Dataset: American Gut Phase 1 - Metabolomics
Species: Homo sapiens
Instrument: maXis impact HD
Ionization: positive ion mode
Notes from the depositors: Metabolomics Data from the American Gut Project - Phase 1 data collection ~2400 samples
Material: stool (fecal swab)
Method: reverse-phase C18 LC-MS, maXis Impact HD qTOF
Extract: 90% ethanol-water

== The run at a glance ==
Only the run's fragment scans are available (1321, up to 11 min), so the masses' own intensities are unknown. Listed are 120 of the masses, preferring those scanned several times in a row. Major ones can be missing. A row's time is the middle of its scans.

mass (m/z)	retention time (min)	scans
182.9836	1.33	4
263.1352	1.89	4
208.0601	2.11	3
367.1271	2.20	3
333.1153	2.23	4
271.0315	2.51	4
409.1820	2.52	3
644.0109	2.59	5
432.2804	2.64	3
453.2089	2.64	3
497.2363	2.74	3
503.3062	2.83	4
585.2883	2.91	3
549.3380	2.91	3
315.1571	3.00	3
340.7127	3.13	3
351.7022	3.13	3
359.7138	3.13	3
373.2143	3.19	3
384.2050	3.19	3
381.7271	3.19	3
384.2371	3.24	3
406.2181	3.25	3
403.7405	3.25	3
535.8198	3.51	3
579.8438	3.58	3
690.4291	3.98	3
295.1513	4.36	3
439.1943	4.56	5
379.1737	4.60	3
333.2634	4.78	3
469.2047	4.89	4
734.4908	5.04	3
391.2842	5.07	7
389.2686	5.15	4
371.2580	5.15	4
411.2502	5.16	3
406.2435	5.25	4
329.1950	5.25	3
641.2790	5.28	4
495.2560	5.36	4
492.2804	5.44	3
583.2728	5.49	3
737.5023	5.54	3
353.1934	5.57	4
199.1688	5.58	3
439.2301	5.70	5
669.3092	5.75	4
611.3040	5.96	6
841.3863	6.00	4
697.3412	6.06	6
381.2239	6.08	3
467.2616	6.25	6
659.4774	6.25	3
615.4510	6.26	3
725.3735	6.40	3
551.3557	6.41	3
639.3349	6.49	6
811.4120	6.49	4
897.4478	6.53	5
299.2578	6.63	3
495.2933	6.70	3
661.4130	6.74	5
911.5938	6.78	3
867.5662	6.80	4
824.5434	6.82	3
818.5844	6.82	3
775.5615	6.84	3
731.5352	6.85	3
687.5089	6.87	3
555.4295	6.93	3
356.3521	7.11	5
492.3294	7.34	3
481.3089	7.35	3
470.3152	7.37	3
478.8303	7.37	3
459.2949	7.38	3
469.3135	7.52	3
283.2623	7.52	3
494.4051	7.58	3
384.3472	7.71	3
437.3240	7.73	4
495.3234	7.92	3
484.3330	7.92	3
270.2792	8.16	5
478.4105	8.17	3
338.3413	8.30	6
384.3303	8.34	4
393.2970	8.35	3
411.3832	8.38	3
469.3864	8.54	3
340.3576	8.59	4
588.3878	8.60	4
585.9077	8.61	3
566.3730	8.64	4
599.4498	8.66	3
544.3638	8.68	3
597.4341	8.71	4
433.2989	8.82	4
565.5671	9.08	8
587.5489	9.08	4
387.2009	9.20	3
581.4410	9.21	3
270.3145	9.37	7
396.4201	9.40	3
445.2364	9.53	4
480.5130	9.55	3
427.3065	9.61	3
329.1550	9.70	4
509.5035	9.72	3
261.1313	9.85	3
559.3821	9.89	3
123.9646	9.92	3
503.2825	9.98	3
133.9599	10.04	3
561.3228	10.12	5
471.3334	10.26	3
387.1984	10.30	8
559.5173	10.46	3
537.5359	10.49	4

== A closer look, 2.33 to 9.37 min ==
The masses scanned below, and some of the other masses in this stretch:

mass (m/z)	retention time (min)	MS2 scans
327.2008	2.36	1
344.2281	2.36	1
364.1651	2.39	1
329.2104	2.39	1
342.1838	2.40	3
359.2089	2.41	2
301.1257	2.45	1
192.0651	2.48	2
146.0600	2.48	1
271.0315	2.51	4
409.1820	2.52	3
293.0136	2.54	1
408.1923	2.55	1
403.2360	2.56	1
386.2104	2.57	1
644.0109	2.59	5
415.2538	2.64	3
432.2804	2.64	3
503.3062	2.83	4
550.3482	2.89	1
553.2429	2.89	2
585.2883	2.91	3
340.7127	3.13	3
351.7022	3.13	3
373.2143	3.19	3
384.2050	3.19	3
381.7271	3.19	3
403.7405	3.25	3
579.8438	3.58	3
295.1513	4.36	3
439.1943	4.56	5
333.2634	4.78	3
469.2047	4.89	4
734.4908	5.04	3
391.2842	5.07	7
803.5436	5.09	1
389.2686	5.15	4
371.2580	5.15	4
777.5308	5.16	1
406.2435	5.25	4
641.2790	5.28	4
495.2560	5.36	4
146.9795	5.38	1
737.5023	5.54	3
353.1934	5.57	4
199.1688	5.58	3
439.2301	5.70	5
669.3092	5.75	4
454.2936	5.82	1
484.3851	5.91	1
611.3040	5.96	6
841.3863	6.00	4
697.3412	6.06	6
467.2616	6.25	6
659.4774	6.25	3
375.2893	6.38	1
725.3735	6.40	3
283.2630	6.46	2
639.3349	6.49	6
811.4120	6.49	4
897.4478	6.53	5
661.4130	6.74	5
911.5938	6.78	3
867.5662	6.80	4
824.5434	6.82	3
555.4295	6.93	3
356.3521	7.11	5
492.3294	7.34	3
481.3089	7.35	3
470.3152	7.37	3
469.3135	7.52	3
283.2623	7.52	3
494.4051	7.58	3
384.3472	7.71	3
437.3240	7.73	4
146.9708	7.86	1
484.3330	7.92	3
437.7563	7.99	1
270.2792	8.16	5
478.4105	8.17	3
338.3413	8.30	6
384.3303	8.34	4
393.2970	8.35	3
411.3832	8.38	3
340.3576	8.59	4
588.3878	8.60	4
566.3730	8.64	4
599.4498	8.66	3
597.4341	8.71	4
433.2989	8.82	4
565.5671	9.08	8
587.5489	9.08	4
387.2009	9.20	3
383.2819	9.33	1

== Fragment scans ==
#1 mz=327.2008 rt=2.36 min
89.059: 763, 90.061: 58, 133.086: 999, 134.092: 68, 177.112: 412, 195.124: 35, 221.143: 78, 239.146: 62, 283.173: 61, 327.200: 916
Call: [M+H]+ of C14H30O8: heptaethylene glycol, OCCOCCOCCOCCOCCOCCOCCO. Likely class: Organooxygen compounds. A better scan would help confirm this.
Ranked candidates for C14H30O8 [M+H]+: heptaethylene glycol, OCCOCCOCCOCCOCCOCCOCCO, p=0.92; other, p=0.08
Assigned peaks: 89.059 C4H9O2+ from *CCOCCO; 133.086 C6H13O3+ from *CCOCCOCCO; 177.112 C8H17O4+ from *CCOCCOCCOCCO; 327.200 C14H31O8+ precursor

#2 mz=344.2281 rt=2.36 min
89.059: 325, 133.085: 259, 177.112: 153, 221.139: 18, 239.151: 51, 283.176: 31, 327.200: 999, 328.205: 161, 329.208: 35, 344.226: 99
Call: Appears at about the same time as scan 1, and together they fit one molecule, C14H30O8, as [M+H]+ there and [M+NH4]+ here. [M+NH4]+ of C14H30O8: heptaethylene glycol, OCCOCCOCCOCCOCCOCCOCCO.
Ranked candidates for C14H30O8 [M+NH4]+: heptaethylene glycol, OCCOCCOCCOCCOCCOCCOCCO, p=0.97; other, p=0.03
Assigned peaks: 89.059 C4H9O2+ from *CCOCCO; 133.085 C6H13O3+ from *CCOCCOCCO; 177.112 C8H17O4+ from *CCOCCOCCOCCO; 327.200 C14H31O8+ (loss of NH3); 344.226 C14H34NO8+ precursor

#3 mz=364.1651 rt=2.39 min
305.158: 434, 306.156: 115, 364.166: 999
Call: Ion formula probably C21H22N3O3+. A better scan would help confirm this.

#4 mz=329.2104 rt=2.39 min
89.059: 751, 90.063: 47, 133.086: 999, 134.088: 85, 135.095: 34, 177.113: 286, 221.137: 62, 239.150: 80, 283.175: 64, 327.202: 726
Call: Fragments with one fitting formula: 133.086 C6H13O3+, 89.059 C4H9O2+. Often a marker: 133.086 (polyethylene glycol unit), 89.059 (polyethylene glycol unit); isomers are possible.

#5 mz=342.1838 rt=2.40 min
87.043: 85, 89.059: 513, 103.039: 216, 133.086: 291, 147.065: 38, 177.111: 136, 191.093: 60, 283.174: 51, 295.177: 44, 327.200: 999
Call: Likely magnesium adduct ion: MgC18H28N3S+.

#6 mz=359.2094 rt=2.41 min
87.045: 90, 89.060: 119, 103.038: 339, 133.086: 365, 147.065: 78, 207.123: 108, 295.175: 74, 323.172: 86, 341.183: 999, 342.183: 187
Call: Likely magnesium adduct ion: MgC17H35O4S+.

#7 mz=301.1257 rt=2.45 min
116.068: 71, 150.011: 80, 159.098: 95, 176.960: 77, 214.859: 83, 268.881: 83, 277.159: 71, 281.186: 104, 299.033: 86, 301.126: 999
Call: Ion formula C12H22NaO7+; adduct and structure open. Another ion of the same compound would help confirm this.

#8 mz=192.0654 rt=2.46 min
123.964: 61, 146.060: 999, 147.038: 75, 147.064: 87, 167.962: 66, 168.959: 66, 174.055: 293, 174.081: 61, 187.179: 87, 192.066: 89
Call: Tentatively (2-oxo-2,3-dihydro-1H-indol-3-yl)acetic acid, O=C(O)CC1C(O)=Nc2ccccc21 (C10H9NO3, [M+H]+). A better scan would help confirm this.
Ranked candidates for C10H9NO3 [M+H]+: (2-oxo-2,3-dihydro-1H-indol-3-yl)acetic acid, O=C(O)CC1C(O)=Nc2ccccc21, p=0.57; 5-hydroxyindole-3-acetic acid, O=C(O)Cc1c[nH]c2ccc(O)cc12, p=0.04; other, p=0.39
Assigned peaks: 146.060 C9H8NO+ (loss of CH2O2); 174.055 C10H8NO2+ (loss of H2O); 192.066 C10H10NO3+ precursor

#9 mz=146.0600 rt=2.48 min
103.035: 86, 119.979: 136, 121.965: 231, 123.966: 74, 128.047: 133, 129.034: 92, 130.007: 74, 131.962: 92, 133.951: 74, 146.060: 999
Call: Ion formula probably C9H8NO+.

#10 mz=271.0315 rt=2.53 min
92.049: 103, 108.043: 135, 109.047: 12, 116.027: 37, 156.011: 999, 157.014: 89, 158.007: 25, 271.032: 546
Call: [M+H]+, C9H10N4O2S2, Cc1nnc(NS(=O)(=O)c2ccc(N)cc2)s1, sulfamethizole [level 2] Stereochemistry is not determined.
Assigned peaks: 92.049 C6H6N+ from *c1ccc(N)cc1; 108.043 C6H6NO+; 116.027 C3H6N3S+; 156.011 C6H6NO2S+ from *S(=O)(=O)c1ccc(N)cc1; 271.032 C9H11N4O2S2+ precursor

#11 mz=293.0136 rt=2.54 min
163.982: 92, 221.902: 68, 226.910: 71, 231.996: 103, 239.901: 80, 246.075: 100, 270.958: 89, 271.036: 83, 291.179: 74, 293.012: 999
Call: Elutes with scan 10, and the two masses fit one molecule, C9H10N4O2S2, as [M+H]+ there and [M+Na]+ here. So this ion is probably C9H10N4NaO2S2+.

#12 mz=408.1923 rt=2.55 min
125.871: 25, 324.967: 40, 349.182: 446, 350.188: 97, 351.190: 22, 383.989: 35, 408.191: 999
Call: C20H27FN3O5+ fits the precursor's mass; [M+H]+ of C20H26FN3O5. Structure not assigned.

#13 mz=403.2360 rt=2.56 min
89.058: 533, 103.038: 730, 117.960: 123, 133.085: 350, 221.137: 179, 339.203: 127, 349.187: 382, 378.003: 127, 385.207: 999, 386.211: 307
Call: Likely magnesium adduct ion: MgC14H36N4O6Na+.

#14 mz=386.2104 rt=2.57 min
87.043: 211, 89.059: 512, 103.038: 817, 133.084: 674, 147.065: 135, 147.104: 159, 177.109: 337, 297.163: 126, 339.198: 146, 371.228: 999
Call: Likely magnesium adduct ion: MgC13H34N2O9+.

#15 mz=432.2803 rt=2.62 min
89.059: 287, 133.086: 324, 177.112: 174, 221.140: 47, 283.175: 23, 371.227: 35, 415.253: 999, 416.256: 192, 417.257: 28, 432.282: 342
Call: Likely Nonaethylene glycol, OCCOCCOCCOCCOCCOCCOCCOCCOCCO (C18H38O10, [M+NH4]+).
Ranked candidates for C18H38O10 [M+NH4]+: Nonaethylene glycol, OCCOCCOCCOCCOCCOCCOCCOCCOCCO, p=0.87; other, p=0.13
Assigned peaks: 89.059 C4H9O2+ from *CCOCCO; 133.086 C6H13O3+ from *CCOCCOCCO; 177.112 C8H17O4+ from *CCOCCOCCOCCO; 415.253 C18H39O10+ (loss of NH3); 432.282 C18H42NO10+ precursor

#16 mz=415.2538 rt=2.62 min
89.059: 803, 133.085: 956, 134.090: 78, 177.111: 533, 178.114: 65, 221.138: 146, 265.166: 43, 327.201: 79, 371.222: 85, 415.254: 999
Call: Elutes with scan 15, and the two masses fit one molecule, C18H38O10, as [M+NH4]+ there and [M+H]+ here. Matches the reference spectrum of Nonaethylene glycol. Formula C18H38O10, ion [M+H]+, structure OCCOCCOCCOCCOCCOCCOCCOCCOCCO. No standard was run, so an isomer is possible.
Assigned peaks: 89.059 C4H9O2+ from *CCOCCO; 133.085 C6H13O3+ from *CCOCCOCCO; 177.111 C8H17O4+ from *CCOCCOCCOCCO; 221.138 C10H21O5+ from *CCOCCOCCOCCOCCO; 327.201 C14H31O8+ from *OCCOCCOCCOCCOCCOCCOCCO; 415.254 C18H39O10+ precursor

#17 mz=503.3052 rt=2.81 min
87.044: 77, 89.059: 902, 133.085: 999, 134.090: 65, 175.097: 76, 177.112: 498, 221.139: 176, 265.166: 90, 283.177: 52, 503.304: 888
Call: [M+H]+, C22H46O12, O(CCO)CCOCCOCCOCCOCCOCCOCCOCCOCCOCCO, undecaethylene glycol [level 2]. Class: Organic oxygen compounds / Organooxygen compounds.
Assigned peaks: 87.044 C4H7O2+; 133.085 C6H13O3+ from *CCOCCOCCO; 175.097 C8H15O4+; 177.112 C8H17O4+ from *CCOCCOCCOCCO; 503.304 C22H47O12+ precursor

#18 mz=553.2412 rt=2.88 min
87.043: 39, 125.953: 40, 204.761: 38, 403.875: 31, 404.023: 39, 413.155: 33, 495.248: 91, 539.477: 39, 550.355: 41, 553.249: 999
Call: Fragments with one fitting formula: 87.043 C4H7O2+.

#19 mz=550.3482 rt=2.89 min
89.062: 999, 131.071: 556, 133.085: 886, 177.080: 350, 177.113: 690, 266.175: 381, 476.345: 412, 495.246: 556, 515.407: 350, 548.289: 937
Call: Neutral losses: C2H2O3 to 476.345. Fragments with one fitting formula: 131.071 C6H11O3+.

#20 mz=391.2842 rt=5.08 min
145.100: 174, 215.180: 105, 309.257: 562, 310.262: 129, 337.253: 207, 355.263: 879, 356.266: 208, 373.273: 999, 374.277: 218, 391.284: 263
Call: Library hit: 12-Ketolithocholic acid; C24H38O4; [M+H]+; CC(CCC(=O)O)C1CCC2C3CCC4CC(O)CCC4(C)C3CC(=O)C12C. (Lipids and lipid-like molecules / Steroids and steroid derivatives).
Assigned peaks: 145.100 C11H13+; 309.257 C23H33+; 337.253 C24H33O+ (loss of 3 H2O); 355.263 C24H35O2+ (loss of 2 H2O); 373.273 C24H37O3+ (loss of H2O); 391.284 C24H39O4+ precursor

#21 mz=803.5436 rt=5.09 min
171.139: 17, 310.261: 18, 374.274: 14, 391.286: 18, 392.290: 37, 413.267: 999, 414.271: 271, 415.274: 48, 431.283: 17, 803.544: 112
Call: Comes out with scan 20, and together they fit one molecule, C24H38O4, as [M+H]+ there and [2M+Na]+ here. So this ion is probably C48H76NaO8+.

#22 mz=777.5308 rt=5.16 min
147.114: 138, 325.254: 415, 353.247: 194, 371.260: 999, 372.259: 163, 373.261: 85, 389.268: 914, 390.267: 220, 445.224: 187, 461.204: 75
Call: Ion formula C48H73O8+; adduct and structure open.
Assigned peaks: 325.254 C23H33O+; 353.247 C24H33O2+; 371.260 C24H35O3+; 389.268 C24H37O4+; 445.224 C25H33O7+

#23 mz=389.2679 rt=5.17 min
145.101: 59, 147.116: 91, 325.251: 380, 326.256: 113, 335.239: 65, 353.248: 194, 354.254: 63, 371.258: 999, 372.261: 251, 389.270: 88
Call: Ion formula C24H37O4+; adduct and structure open.
Assigned peaks: 145.101 C11H13+; 147.116 C11H15+; 325.251 C23H33O+ (loss of CH2O2 + H2O); 353.248 C24H33O2+ (loss of 2 H2O); 371.258 C24H35O3+ (loss of H2O); 389.270 C24H37O4+ precursor

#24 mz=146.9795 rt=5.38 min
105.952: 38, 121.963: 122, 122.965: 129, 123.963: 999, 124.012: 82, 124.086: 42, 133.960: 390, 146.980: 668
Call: Reads as inorganic or metal-containing ion.

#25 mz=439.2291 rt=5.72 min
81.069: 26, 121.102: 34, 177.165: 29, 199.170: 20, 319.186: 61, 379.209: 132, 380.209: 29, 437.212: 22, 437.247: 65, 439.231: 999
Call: Likely formula C21H36O8 ([M+Na]+, ion C21H36NaO8+).
Assigned peaks: 81.069 C6H9+; 121.102 C9H13+; 199.170 C12H23O2+; 319.186 C17H28NaO4+; 379.209 C19H32NaO6+ (loss of C2H4O2); 439.231 C21H36NaO8+ precursor

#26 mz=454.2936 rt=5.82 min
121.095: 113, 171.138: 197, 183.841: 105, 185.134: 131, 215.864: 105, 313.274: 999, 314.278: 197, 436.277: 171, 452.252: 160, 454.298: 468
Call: Level 3: LPE 16:0 | C21H44NO7P | [M+H]+. Branching and the place of the chain on the backbone are not determined.
Assigned peaks: 171.138 C10H19O2+; 313.274 C19H37O3+

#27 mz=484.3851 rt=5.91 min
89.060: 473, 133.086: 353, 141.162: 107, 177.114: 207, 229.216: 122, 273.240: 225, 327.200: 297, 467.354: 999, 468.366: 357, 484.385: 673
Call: Ion formula C24H54NO8+; adduct and structure open.
Assigned peaks: 89.060 C4H9O2+; 133.086 C6H13O3+; 177.114 C11H15NO+•; 229.216 C14H29O2+; 327.200 C14H31O8+; 467.354 C24H51O8+ (loss of NH3); 484.385 C24H54NO8+ precursor

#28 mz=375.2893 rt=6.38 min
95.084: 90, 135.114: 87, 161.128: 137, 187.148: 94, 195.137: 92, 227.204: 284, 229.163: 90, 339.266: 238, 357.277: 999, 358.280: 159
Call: Ion formula C24H39O3+; adduct and structure open. Likely class: Steroids and steroid derivatives.
Assigned peaks: 187.148 C14H19+; 195.137 C12H19O2+; 339.266 C24H35O+ (loss of 2 H2O); 357.277 C24H37O2+ (loss of H2O)

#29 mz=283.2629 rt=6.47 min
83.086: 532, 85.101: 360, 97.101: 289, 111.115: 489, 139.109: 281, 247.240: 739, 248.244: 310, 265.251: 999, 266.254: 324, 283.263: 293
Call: Ion formula C18H35O2+; adduct and structure open.
Assigned peaks: 83.086 C6H11+; 85.101 C6H13+; 97.101 C7H13+; 247.240 C18H31+ (loss of 2 H2O); 265.251 C18H33O+ (loss of H2O); 283.263 C18H35O2+ precursor

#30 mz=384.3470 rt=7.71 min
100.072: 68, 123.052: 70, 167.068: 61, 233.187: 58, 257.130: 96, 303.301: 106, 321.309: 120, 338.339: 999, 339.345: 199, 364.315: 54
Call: Ion formula C23H46NO3+; adduct and structure open. Likely class: Carboxylic acids and derivatives.
Assigned peaks: 338.339 C22H44NO+ (loss of CH2O2)

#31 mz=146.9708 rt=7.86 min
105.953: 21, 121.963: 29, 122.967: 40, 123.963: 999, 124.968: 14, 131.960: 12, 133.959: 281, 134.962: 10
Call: Reads as inorganic or metal-containing ion.

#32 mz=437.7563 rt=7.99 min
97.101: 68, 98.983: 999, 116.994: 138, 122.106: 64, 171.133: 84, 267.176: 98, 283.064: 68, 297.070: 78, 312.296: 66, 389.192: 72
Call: Fragments with one fitting formula: 97.101 C7H13+.

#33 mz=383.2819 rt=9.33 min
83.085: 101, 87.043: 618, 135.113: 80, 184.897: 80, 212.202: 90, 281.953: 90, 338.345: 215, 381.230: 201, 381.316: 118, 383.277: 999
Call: Fragments with one fitting formula: 87.043 C4H7O2+, 83.085 C6H11+.

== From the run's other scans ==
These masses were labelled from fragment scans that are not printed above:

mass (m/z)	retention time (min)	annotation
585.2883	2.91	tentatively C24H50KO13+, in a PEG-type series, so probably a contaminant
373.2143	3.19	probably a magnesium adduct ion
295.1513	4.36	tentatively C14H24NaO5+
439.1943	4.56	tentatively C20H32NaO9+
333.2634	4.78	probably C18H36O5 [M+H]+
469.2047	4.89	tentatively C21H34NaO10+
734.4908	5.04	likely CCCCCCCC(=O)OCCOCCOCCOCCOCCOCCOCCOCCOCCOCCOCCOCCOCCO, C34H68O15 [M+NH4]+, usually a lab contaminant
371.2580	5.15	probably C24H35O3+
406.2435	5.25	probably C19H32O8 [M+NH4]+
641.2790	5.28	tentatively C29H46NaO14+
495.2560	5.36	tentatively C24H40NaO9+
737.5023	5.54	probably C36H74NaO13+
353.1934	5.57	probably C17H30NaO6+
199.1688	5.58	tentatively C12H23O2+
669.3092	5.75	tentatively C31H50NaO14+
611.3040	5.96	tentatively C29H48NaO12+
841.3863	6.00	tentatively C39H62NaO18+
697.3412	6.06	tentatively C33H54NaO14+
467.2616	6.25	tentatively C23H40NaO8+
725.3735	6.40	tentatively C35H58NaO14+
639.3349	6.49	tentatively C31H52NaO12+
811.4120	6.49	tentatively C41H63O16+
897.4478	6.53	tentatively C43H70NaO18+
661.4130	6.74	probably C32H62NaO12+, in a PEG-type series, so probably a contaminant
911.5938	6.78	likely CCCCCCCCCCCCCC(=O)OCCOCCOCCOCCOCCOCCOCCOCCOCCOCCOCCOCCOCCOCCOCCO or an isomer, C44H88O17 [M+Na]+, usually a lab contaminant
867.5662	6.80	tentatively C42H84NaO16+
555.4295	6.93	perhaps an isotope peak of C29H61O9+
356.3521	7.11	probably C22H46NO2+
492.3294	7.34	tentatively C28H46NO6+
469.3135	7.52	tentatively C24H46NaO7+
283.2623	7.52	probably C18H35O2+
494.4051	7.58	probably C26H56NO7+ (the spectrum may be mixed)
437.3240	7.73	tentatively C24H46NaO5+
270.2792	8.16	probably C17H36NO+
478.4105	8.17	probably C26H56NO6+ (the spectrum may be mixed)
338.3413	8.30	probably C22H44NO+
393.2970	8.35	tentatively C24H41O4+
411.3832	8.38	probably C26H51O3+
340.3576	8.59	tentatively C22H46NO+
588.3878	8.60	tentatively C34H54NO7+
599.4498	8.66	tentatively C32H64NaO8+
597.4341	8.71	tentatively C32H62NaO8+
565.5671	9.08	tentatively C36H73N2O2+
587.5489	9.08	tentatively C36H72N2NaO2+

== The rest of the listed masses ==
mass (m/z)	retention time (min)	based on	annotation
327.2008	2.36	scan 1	likely heptaethylene glycol, C14H30O8 [M+H]+, usually a lab contaminant
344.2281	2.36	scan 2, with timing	probably [M+NH4]+ of the molecule that gives 327.2008 (likely heptaethylene glycol), usually a lab contaminant
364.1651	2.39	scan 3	tentatively C21H22N3O3+
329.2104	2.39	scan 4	unknown
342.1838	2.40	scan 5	probably a magnesium adduct ion
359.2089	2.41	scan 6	probably a magnesium adduct ion, in a PEG-type series, so probably a contaminant
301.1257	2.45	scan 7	probably C12H22NaO7+
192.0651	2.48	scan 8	tentatively (2-oxo-2,3-dihydro-1H-indol-3-yl)acetic acid, C10H9NO3 [M+H]+
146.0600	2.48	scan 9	tentatively C9H8NO+
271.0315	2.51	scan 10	putatively sulfamethizole, C9H10N4O2S2 [M+H]+, often an added standard
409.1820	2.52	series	probably a PEG-type polymer or detergent, in a series 44.026 Da apart in neutral mass
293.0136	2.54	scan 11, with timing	probably [M+Na]+ of the molecule that gives 271.0315 (putatively sulfamethizole), often an added standard
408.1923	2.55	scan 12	probably C20H26FN3O5 [M+H]+
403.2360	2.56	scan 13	probably a magnesium adduct ion, in a PEG-type series, so probably a contaminant
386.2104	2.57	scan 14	probably a magnesium adduct ion
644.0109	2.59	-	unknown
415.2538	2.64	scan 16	putatively Nonaethylene glycol, C18H38O10 [M+H]+, usually a lab contaminant
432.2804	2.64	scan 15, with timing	probably [M+NH4]+ of the molecule that gives 415.2538 (putatively Nonaethylene glycol), usually a lab contaminant
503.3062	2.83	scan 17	putatively undecaethylene glycol, C22H46O12 [M+H]+, usually a lab contaminant
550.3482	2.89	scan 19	unknown
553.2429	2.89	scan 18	unknown
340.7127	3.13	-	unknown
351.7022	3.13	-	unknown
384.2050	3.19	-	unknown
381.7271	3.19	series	probably a PEG-type polymer or detergent, in a series 44.026 Da apart in neutral mass
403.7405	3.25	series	probably a PEG-type polymer or detergent, in a series 44.026 Da apart in neutral mass
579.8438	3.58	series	probably a PEG-type polymer or detergent, in a series 44.026 Da apart in neutral mass
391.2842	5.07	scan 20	putatively 12-Ketolithocholic acid, C24H38O4 [M+H]+
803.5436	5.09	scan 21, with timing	probably [2M+Na]+ of the molecule that gives 391.2842 (putatively 12-Ketolithocholic acid)
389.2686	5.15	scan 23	C24H37O4+
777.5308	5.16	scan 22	C48H73O8+
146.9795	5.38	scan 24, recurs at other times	probably an inorganic or metal-containing ion (perhaps background, or a peak's tail)
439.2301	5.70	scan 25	probably C21H36O8 [M+Na]+
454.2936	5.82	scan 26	LPE 16:0, C21H44NO7P [M+H]+
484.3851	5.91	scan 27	C24H54NO8+
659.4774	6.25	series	probably a PEG-type polymer or detergent, in a series 44.026 Da apart in neutral mass
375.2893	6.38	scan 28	C24H39O3+
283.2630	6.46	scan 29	C18H35O2+
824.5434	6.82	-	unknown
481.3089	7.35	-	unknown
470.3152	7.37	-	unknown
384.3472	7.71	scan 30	C23H46NO3+
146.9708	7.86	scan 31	probably an inorganic or metal-containing ion
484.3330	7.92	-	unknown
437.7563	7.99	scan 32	unknown
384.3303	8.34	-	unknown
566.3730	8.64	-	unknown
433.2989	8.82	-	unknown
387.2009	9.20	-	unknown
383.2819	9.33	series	probably a PEG-type polymer or detergent, in a series 44.026 Da apart in neutral mass

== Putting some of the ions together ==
- At 2.36 min, 2 masses probably come from one molecule, likely heptaethylene glycol (C14H30O8), usually a lab contaminant: 327.2008 [M+H]+ and 344.2281 [M+NH4]+.
- At 2.51 min, 2 masses probably come from one molecule, putatively sulfamethizole (C9H10N4O2S2), often an added standard: 271.0315 [M+H]+ and 293.0136 [M+Na]+.
- At 2.64 min, 2 masses probably come from one molecule, putatively Nonaethylene glycol (C18H38O10), usually a lab contaminant: 415.2538 [M+H]+ and 432.2804 [M+NH4]+.
- At 5.07 min, 2 masses probably come from one molecule, putatively 12-Ketolithocholic acid (C24H38O4): 391.2842 [M+H]+ and 803.5436 [2M+Na]+.